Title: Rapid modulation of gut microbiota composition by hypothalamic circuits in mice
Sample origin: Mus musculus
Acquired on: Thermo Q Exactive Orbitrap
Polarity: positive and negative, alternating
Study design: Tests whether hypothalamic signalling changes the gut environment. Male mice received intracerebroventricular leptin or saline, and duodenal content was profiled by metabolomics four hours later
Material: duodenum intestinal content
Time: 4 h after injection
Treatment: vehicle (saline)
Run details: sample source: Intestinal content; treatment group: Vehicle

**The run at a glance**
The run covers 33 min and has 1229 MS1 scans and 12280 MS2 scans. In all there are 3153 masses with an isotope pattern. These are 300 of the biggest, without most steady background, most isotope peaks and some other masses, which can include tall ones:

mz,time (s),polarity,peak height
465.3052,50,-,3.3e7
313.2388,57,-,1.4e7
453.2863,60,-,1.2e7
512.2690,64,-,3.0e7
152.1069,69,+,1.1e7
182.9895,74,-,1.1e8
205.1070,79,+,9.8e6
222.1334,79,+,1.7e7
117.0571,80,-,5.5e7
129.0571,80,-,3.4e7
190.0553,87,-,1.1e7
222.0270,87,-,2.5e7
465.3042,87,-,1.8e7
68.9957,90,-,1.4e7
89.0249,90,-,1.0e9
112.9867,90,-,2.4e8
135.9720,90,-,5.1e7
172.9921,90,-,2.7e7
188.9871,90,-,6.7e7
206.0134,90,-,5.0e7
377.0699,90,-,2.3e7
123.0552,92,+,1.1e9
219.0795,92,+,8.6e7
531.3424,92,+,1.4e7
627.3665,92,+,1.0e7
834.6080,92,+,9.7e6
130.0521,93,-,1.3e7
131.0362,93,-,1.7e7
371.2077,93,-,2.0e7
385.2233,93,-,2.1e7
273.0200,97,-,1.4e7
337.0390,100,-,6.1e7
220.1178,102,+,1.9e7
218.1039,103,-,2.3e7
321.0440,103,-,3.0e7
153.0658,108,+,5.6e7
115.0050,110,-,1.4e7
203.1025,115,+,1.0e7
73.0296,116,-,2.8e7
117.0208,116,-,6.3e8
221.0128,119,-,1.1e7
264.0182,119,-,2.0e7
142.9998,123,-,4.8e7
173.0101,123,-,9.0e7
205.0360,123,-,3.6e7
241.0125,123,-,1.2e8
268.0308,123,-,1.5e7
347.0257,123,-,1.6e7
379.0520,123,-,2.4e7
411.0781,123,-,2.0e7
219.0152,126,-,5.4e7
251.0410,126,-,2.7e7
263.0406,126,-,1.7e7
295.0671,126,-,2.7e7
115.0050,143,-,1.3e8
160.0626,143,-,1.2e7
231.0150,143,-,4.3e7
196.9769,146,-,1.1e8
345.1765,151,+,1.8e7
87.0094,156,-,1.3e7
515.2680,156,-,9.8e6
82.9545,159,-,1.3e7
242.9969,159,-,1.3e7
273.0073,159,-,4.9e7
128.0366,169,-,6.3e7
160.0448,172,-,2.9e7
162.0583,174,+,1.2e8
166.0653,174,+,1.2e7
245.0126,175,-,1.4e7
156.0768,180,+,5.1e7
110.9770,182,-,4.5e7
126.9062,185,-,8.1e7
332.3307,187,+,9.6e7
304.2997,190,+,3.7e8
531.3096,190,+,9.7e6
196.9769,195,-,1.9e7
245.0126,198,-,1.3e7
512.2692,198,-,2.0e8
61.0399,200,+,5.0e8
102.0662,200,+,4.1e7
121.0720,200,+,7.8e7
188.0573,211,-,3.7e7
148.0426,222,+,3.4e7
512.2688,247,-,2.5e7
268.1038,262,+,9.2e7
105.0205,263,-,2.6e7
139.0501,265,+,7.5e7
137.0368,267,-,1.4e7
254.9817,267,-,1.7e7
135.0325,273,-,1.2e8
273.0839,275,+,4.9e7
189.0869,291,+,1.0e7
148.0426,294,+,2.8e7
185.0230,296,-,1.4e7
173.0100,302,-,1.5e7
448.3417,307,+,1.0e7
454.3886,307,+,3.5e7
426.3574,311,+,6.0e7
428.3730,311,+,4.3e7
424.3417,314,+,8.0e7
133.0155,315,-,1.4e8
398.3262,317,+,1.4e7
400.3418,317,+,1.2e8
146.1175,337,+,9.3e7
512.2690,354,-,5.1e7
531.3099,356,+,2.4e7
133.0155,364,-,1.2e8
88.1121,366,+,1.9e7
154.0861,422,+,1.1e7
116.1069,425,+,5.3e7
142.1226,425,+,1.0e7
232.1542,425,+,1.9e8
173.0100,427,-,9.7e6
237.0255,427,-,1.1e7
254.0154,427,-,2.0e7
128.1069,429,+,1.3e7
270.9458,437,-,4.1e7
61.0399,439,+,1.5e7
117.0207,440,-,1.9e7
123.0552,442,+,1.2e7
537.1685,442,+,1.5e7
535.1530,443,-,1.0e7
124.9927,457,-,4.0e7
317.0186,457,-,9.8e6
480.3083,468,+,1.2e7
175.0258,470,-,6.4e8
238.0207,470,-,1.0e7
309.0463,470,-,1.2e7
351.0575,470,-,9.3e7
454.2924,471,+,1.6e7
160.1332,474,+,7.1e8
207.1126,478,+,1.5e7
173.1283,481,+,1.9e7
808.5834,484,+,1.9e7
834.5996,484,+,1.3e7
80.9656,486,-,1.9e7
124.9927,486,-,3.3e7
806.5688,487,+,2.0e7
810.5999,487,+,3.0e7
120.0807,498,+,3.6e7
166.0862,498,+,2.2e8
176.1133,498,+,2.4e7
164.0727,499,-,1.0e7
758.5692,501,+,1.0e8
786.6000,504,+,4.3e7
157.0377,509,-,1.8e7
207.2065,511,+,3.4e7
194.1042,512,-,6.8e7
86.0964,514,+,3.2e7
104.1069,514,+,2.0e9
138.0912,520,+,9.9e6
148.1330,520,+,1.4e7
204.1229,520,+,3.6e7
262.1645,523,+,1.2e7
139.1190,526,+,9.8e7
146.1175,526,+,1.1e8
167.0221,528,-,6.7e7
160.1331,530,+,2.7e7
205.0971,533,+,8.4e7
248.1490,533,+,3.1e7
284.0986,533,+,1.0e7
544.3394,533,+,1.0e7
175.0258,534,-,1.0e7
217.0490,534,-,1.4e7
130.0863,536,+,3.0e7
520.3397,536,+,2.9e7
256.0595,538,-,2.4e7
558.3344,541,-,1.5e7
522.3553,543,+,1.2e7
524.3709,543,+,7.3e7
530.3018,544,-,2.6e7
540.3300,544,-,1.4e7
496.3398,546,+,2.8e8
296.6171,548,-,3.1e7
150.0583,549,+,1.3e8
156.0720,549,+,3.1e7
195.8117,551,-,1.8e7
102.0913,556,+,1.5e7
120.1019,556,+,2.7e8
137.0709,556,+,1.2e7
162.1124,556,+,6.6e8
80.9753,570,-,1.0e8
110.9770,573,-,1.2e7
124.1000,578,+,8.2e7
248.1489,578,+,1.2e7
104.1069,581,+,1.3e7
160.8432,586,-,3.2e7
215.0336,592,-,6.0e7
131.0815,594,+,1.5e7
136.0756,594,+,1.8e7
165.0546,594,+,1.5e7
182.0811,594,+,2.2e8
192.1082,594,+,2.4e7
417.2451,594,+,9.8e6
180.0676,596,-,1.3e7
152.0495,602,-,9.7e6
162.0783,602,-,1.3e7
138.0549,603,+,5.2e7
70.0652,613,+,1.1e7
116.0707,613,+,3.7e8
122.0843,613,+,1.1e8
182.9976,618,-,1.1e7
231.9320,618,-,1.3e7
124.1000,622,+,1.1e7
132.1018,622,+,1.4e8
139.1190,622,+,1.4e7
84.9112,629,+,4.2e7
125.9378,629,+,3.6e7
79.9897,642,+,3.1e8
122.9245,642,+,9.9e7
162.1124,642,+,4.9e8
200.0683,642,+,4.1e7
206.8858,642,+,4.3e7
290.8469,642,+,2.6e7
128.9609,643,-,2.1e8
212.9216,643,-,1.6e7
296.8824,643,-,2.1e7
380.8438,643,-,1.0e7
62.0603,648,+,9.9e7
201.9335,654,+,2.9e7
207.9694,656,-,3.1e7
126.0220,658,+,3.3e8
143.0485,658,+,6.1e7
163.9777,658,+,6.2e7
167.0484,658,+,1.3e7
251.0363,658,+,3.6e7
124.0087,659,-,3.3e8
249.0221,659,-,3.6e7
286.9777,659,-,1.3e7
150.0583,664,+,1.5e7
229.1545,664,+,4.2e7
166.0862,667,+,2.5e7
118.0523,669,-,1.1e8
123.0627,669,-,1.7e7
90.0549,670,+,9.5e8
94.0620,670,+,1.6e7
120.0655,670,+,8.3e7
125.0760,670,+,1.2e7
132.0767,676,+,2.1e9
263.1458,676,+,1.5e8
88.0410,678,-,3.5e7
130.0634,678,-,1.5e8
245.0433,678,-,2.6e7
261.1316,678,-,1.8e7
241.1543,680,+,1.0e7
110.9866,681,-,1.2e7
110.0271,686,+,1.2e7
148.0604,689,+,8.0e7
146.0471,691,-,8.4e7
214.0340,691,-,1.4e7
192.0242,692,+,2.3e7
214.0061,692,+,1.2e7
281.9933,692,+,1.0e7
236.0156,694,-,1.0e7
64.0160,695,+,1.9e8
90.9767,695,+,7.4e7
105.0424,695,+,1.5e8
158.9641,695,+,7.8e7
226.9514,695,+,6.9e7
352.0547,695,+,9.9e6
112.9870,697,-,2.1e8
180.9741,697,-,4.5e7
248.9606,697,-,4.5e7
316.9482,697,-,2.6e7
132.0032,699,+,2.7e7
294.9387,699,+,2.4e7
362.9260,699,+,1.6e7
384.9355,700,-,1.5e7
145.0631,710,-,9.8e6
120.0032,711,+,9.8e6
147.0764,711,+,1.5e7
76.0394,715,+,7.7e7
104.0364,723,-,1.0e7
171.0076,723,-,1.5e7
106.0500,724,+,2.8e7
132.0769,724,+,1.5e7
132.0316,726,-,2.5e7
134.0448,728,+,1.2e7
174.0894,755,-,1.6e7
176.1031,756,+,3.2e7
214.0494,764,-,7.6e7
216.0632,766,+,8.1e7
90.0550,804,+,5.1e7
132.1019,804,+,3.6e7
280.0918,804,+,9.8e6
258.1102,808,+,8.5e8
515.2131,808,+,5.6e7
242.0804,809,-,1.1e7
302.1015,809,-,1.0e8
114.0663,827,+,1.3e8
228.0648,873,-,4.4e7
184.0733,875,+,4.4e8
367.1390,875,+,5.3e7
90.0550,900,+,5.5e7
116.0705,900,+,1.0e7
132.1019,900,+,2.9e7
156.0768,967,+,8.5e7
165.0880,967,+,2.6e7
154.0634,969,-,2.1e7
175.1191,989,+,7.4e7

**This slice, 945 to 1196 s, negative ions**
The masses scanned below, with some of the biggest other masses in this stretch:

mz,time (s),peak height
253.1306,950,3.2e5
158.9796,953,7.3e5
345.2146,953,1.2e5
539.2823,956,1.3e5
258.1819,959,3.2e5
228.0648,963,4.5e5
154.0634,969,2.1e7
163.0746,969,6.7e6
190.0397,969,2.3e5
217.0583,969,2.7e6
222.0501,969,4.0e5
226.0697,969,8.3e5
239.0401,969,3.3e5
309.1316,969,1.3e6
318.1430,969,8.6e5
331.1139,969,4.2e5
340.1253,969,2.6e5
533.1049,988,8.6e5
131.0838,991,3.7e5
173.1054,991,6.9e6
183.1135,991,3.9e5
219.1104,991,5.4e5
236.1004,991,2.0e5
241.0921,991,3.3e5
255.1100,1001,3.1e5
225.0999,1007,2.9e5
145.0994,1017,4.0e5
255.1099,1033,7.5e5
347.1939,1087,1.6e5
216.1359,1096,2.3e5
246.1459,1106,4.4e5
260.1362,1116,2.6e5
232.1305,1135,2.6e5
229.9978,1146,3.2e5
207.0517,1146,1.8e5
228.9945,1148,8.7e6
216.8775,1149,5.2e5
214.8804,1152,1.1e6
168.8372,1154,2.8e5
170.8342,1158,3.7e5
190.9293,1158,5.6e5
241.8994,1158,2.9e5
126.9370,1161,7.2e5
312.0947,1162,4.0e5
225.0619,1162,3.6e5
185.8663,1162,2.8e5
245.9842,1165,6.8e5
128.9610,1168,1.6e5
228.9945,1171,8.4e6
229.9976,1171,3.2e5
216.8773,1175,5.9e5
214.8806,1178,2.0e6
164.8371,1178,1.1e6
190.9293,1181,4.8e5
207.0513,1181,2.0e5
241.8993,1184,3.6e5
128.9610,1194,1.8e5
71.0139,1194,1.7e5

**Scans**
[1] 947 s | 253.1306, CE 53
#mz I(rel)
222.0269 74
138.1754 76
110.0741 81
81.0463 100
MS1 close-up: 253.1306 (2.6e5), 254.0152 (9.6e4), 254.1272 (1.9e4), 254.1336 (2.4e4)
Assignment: Tentative composition C11H17N4O3-. (p = 0.69).
Peaks:
- m/z 81.0463 C4H5N2-
Ranked candidates for C11H18N4O3 [M-H]-:
- NCCCCC(=O)NC(Cc1cnc[nH]1)C(=O)O (in silico): 0.09
- valylhistidine, CC(C)C(N)C(=O)NC(Cc1cnc[nH]1)C(=O)O: 0.04
- other: 0.87

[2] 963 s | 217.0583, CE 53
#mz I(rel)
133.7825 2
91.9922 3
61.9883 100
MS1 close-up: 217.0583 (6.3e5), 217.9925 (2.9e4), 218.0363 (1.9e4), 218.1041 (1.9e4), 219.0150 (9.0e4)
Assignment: Tentative composition C6H9N4O5-. (p = 0.51)

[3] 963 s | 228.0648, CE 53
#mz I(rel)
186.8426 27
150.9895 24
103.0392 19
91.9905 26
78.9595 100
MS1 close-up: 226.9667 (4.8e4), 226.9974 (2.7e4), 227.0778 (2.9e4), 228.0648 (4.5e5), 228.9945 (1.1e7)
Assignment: Ranked ion formulas (unconfirmed): C6H15NO6P- 0.17.

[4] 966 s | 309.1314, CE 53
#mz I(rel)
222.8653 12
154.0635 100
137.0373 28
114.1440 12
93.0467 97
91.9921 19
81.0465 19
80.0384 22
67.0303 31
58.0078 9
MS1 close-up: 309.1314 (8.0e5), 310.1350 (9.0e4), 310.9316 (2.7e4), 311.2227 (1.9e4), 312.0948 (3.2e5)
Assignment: Composition C12H17N6O4-; not identified further. (p = 0.98). Class: Carboxylic acids and derivatives. Another ion of the same compound would help confirm this.
Peaks:
- m/z 154.0635 C8H10O3-•
- m/z 93.0467 C5H5N2-
- m/z 81.0465 C4H5N2-
- m/z 80.0384 C4H4N2-•
- m/z 67.0303 C3H3N2-

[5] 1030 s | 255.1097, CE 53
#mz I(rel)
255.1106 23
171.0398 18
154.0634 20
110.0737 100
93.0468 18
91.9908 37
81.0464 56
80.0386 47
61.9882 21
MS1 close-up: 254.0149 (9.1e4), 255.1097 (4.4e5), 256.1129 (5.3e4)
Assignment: Tentative composition C10H15N4O4-. (p = 0.73).
Peaks:
- m/z 255.1106 precursor
- m/z 154.0634 C8H10O3-•
- m/z 93.0468 C5H5N2-
- m/z 81.0464 C4H5N2-
- m/z 80.0386 C4H4N2-•

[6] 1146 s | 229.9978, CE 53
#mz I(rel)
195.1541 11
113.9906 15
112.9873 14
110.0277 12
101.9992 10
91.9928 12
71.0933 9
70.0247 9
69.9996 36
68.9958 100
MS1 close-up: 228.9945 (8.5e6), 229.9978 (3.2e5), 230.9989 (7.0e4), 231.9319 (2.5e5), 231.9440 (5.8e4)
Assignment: Tentative composition C4H3F6O4-. What was isolated is the M+1 isotope of that ion.

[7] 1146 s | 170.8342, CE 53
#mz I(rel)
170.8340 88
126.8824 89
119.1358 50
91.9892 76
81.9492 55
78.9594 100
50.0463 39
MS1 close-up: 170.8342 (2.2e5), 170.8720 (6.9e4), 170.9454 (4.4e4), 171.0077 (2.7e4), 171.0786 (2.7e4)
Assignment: Reads as inorganic or metal-containing ion. (p = 0.80)

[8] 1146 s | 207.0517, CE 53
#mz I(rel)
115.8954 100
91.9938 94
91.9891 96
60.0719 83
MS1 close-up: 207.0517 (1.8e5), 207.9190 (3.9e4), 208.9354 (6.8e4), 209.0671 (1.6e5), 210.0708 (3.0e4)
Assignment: Tentative composition C7H11O7-. This scan alone may not settle the call. Some main peaks are unassigned, so the spectrum may be mixed.

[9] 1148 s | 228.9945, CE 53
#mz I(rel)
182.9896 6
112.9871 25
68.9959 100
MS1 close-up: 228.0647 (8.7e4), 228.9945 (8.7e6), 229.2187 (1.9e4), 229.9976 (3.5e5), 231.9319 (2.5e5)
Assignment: Tentative composition C4H3F6O4-. (p = 0.84).
Peaks:
- m/z 182.9896 C3HF6O2-
- m/z 68.9959 CF3-

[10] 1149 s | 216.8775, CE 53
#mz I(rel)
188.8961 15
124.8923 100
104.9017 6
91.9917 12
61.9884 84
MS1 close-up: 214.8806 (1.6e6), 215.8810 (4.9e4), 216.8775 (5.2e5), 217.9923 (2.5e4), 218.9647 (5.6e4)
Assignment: Reads as inorganic or metal-containing ion. (p = 0.80)

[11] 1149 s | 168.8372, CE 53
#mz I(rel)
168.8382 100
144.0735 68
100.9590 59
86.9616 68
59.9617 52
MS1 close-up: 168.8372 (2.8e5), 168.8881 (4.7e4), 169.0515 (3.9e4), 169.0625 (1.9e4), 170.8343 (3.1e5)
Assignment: Reads as inorganic or metal-containing ion. (p = 0.65)

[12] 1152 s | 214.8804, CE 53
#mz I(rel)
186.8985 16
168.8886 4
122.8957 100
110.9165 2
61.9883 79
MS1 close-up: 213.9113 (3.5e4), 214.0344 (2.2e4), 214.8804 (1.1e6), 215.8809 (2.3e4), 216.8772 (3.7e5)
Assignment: Reads as inorganic or metal-containing ion. (p = 0.80)

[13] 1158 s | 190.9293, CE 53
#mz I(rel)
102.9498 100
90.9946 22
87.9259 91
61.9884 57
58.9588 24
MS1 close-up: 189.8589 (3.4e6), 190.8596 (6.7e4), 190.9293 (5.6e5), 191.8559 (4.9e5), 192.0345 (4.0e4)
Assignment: Reads as inorganic or metal-containing ion. (p = 0.65)

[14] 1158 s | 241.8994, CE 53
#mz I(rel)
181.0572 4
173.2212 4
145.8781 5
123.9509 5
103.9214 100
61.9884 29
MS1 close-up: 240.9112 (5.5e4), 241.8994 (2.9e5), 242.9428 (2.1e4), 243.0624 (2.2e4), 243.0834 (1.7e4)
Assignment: Reads as inorganic or metal-containing ion. (p = 0.65)

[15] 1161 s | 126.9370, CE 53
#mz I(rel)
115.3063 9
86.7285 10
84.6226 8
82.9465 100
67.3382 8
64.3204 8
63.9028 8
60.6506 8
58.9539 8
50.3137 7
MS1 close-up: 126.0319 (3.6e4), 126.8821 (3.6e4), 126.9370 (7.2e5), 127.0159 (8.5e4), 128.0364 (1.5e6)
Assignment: Reads as inorganic or metal-containing ion. This scan alone may not settle the call. (p = 0.71)

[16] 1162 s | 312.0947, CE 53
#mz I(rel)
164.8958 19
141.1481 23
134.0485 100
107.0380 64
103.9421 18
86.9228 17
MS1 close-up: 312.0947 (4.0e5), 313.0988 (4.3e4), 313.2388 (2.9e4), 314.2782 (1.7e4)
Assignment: Tentative composition C11H14N5O6-. (p = 0.66).
Peaks:
- m/z 134.0485 C7H6N2O-•
- m/z 107.0380 C6H5NO-•

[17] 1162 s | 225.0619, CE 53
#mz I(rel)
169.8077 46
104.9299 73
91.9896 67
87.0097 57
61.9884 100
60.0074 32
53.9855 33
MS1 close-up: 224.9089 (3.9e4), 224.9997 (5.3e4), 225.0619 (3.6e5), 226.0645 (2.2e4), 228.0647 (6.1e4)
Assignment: Tentative composition C7H13O8-. Another ion of the same compound would help confirm this. Some main peaks are unassigned, so the spectrum may be mixed.

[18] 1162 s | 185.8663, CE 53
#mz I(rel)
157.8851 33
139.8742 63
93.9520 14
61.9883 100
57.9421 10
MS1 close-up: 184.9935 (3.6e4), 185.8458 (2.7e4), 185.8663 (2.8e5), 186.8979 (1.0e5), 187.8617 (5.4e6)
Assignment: Reads as inorganic or metal-containing ion. This scan alone may not settle the call. (p = 0.78)

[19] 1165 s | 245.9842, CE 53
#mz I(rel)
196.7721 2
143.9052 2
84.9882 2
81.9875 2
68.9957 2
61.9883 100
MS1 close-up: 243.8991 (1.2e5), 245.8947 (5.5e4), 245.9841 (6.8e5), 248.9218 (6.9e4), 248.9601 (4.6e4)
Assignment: Ranked ion formulas (unconfirmed): C4H9NO7PS- 0.68.

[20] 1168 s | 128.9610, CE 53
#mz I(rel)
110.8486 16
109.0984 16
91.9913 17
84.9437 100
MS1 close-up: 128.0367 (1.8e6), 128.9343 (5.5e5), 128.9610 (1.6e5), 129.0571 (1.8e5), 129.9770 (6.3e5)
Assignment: Reads as inorganic or metal-containing ion. (p = 0.80) The spectrum may be mixed.

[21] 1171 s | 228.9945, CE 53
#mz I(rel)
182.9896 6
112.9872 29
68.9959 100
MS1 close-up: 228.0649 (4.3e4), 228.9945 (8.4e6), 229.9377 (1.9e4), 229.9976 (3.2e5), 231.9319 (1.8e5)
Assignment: Tentative composition C4H3F6O4-. (p = 0.84).
Peaks:
- m/z 182.9896 C3HF6O2-
- m/z 68.9959 CF3-

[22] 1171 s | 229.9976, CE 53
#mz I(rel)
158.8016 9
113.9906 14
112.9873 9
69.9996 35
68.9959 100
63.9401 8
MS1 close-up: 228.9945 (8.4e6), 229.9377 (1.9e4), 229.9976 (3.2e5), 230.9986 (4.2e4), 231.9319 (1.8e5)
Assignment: Tentative composition C4H3F6O4-. What was isolated is the M+1 isotope of that ion. (p = 0.83)

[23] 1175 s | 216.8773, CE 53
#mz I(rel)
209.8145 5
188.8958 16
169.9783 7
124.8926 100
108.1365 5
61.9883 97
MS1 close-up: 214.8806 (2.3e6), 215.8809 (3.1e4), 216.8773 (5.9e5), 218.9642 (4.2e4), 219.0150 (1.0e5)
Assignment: Reads as inorganic or metal-containing ion. (p = 0.80)

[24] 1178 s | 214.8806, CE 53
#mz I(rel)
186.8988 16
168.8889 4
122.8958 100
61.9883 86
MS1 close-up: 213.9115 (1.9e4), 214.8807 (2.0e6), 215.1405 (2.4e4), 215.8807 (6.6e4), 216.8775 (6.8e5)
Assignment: Reads as inorganic or metal-containing ion. (p = 0.80)

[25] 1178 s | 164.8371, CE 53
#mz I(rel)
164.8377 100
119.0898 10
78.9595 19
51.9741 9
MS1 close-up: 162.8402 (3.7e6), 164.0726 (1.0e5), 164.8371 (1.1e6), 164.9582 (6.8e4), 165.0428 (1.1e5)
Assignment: Reads as inorganic or metal-containing ion. This scan alone may not settle the call. (p = 0.78)

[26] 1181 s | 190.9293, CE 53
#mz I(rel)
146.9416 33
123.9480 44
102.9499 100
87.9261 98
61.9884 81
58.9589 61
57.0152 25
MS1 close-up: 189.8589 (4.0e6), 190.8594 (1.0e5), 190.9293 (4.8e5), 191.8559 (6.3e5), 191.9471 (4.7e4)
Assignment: Reads as inorganic or metal-containing ion. (p = 0.80)

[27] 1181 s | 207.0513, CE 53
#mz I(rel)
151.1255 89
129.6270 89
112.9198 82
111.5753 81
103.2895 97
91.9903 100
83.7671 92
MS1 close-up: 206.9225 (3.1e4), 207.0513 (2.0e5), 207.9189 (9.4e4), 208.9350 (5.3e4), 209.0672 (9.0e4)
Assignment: Composition C7H11O7-; not identified further. This scan alone may not settle the call. Some main peaks are unassigned, so the spectrum may be mixed.

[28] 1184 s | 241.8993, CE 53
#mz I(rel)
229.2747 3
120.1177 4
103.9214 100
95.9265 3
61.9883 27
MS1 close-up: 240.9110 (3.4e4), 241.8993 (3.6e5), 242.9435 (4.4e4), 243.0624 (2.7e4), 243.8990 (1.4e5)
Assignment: Reads as inorganic or metal-containing ion. This scan alone may not settle the call. (p = 0.78)

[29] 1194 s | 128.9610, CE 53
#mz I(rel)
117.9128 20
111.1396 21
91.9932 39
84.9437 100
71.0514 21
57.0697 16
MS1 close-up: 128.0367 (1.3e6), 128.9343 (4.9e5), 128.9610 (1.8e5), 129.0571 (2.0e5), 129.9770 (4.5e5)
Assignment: Reads as inorganic or metal-containing ion. This scan alone may not settle the call. (p = 0.78) The spectrum may be mixed.

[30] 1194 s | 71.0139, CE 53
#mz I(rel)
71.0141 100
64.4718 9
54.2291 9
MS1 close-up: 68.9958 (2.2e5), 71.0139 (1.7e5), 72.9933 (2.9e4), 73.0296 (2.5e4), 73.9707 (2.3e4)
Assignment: Tentative composition C3H3O2-. This scan alone may not settle the call.

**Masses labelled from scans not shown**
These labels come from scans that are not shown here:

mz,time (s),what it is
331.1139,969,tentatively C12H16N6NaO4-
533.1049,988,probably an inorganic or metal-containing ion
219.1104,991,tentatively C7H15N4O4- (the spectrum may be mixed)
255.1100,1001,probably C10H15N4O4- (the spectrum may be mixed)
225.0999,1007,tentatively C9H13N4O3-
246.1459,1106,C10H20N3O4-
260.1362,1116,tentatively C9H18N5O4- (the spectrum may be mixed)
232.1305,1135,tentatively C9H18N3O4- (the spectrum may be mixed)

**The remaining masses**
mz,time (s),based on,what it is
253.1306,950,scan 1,tentatively C11H17N4O3-
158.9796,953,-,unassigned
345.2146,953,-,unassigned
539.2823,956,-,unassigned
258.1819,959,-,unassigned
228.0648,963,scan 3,unassigned
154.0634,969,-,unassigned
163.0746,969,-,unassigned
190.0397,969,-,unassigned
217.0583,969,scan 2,tentatively C6H9N4O5-
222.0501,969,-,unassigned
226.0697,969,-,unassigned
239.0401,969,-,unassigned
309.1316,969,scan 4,probably C12H17N6O4-
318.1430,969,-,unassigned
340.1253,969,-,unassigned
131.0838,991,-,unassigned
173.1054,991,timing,probably [M-H]- of the molecule that gives 219.1104 (tentatively C6H14N4O2)
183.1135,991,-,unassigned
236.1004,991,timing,probably [M+NO3]- of the molecule that gives 219.1104 (tentatively C6H14N4O2)
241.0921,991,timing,probably [M-H+HCOONa]- of the molecule that gives 219.1104 (tentatively C6H14N4O2)
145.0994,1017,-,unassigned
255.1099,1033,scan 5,tentatively C10H15N4O4-
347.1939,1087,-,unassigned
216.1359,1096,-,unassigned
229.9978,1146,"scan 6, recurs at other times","perhaps an isotope peak of C4H3F6O4- (perhaps background, or a peak's tail)"
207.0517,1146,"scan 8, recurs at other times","tentatively C7H11O7- (the spectrum may be mixed) (perhaps background, or a peak's tail)"
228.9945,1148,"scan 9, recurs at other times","tentatively C4H3F6O4- (perhaps background, or a peak's tail)"
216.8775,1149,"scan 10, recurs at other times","probably an inorganic or metal-containing ion (perhaps background, or a peak's tail)"
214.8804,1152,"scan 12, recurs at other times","probably an inorganic or metal-containing ion (perhaps background, or a peak's tail)"
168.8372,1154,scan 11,probably an inorganic or metal-containing ion
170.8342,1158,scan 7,probably an inorganic or metal-containing ion
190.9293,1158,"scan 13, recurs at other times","probably an inorganic or metal-containing ion (perhaps background, or a peak's tail)"
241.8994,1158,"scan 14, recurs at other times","probably an inorganic or metal-containing ion (perhaps background, or a peak's tail)"
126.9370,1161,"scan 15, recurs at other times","probably an inorganic or metal-containing ion (perhaps background, or a peak's tail)"
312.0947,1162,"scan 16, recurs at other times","tentatively C11H14N5O6- (perhaps background, or a peak's tail)"
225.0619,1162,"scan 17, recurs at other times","tentatively C7H13O8- (the spectrum may be mixed) (perhaps background, or a peak's tail)"
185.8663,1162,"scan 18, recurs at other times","probably an inorganic or metal-containing ion (perhaps background, or a peak's tail)"
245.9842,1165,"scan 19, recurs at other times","unassigned (perhaps background, or a peak's tail)"
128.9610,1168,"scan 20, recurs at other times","probably an inorganic or metal-containing ion (perhaps background, or a peak's tail)"
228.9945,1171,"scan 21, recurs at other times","tentatively C4H3F6O4- (perhaps background, or a peak's tail)"
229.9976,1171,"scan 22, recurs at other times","perhaps an isotope peak of C4H3F6O4- (perhaps background, or a peak's tail)"
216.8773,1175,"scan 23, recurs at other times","probably an inorganic or metal-containing ion (perhaps background, or a peak's tail)"
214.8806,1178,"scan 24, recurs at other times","probably an inorganic or metal-containing ion (perhaps background, or a peak's tail)"
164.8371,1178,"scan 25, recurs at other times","probably an inorganic or metal-containing ion (perhaps background, or a peak's tail)"
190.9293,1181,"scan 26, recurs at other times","probably an inorganic or metal-containing ion (perhaps background, or a peak's tail)"
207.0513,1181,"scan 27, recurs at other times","probably C7H11O7- (the spectrum may be mixed) (perhaps background, or a peak's tail)"
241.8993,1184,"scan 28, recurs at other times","probably an inorganic or metal-containing ion (perhaps background, or a peak's tail)"
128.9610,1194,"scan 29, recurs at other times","probably an inorganic or metal-containing ion (perhaps background, or a peak's tail)"
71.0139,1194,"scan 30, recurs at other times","tentatively C3H3O2- (perhaps background, or a peak's tail)"

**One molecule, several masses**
- At 991 s, 4 masses probably come from one molecule, C6H14N4O2: 219.1104 [M+HCOO]-, 173.1054 [M-H]-, 236.1004 [M+NO3]- and 241.0921 [M-H+HCOONa]-.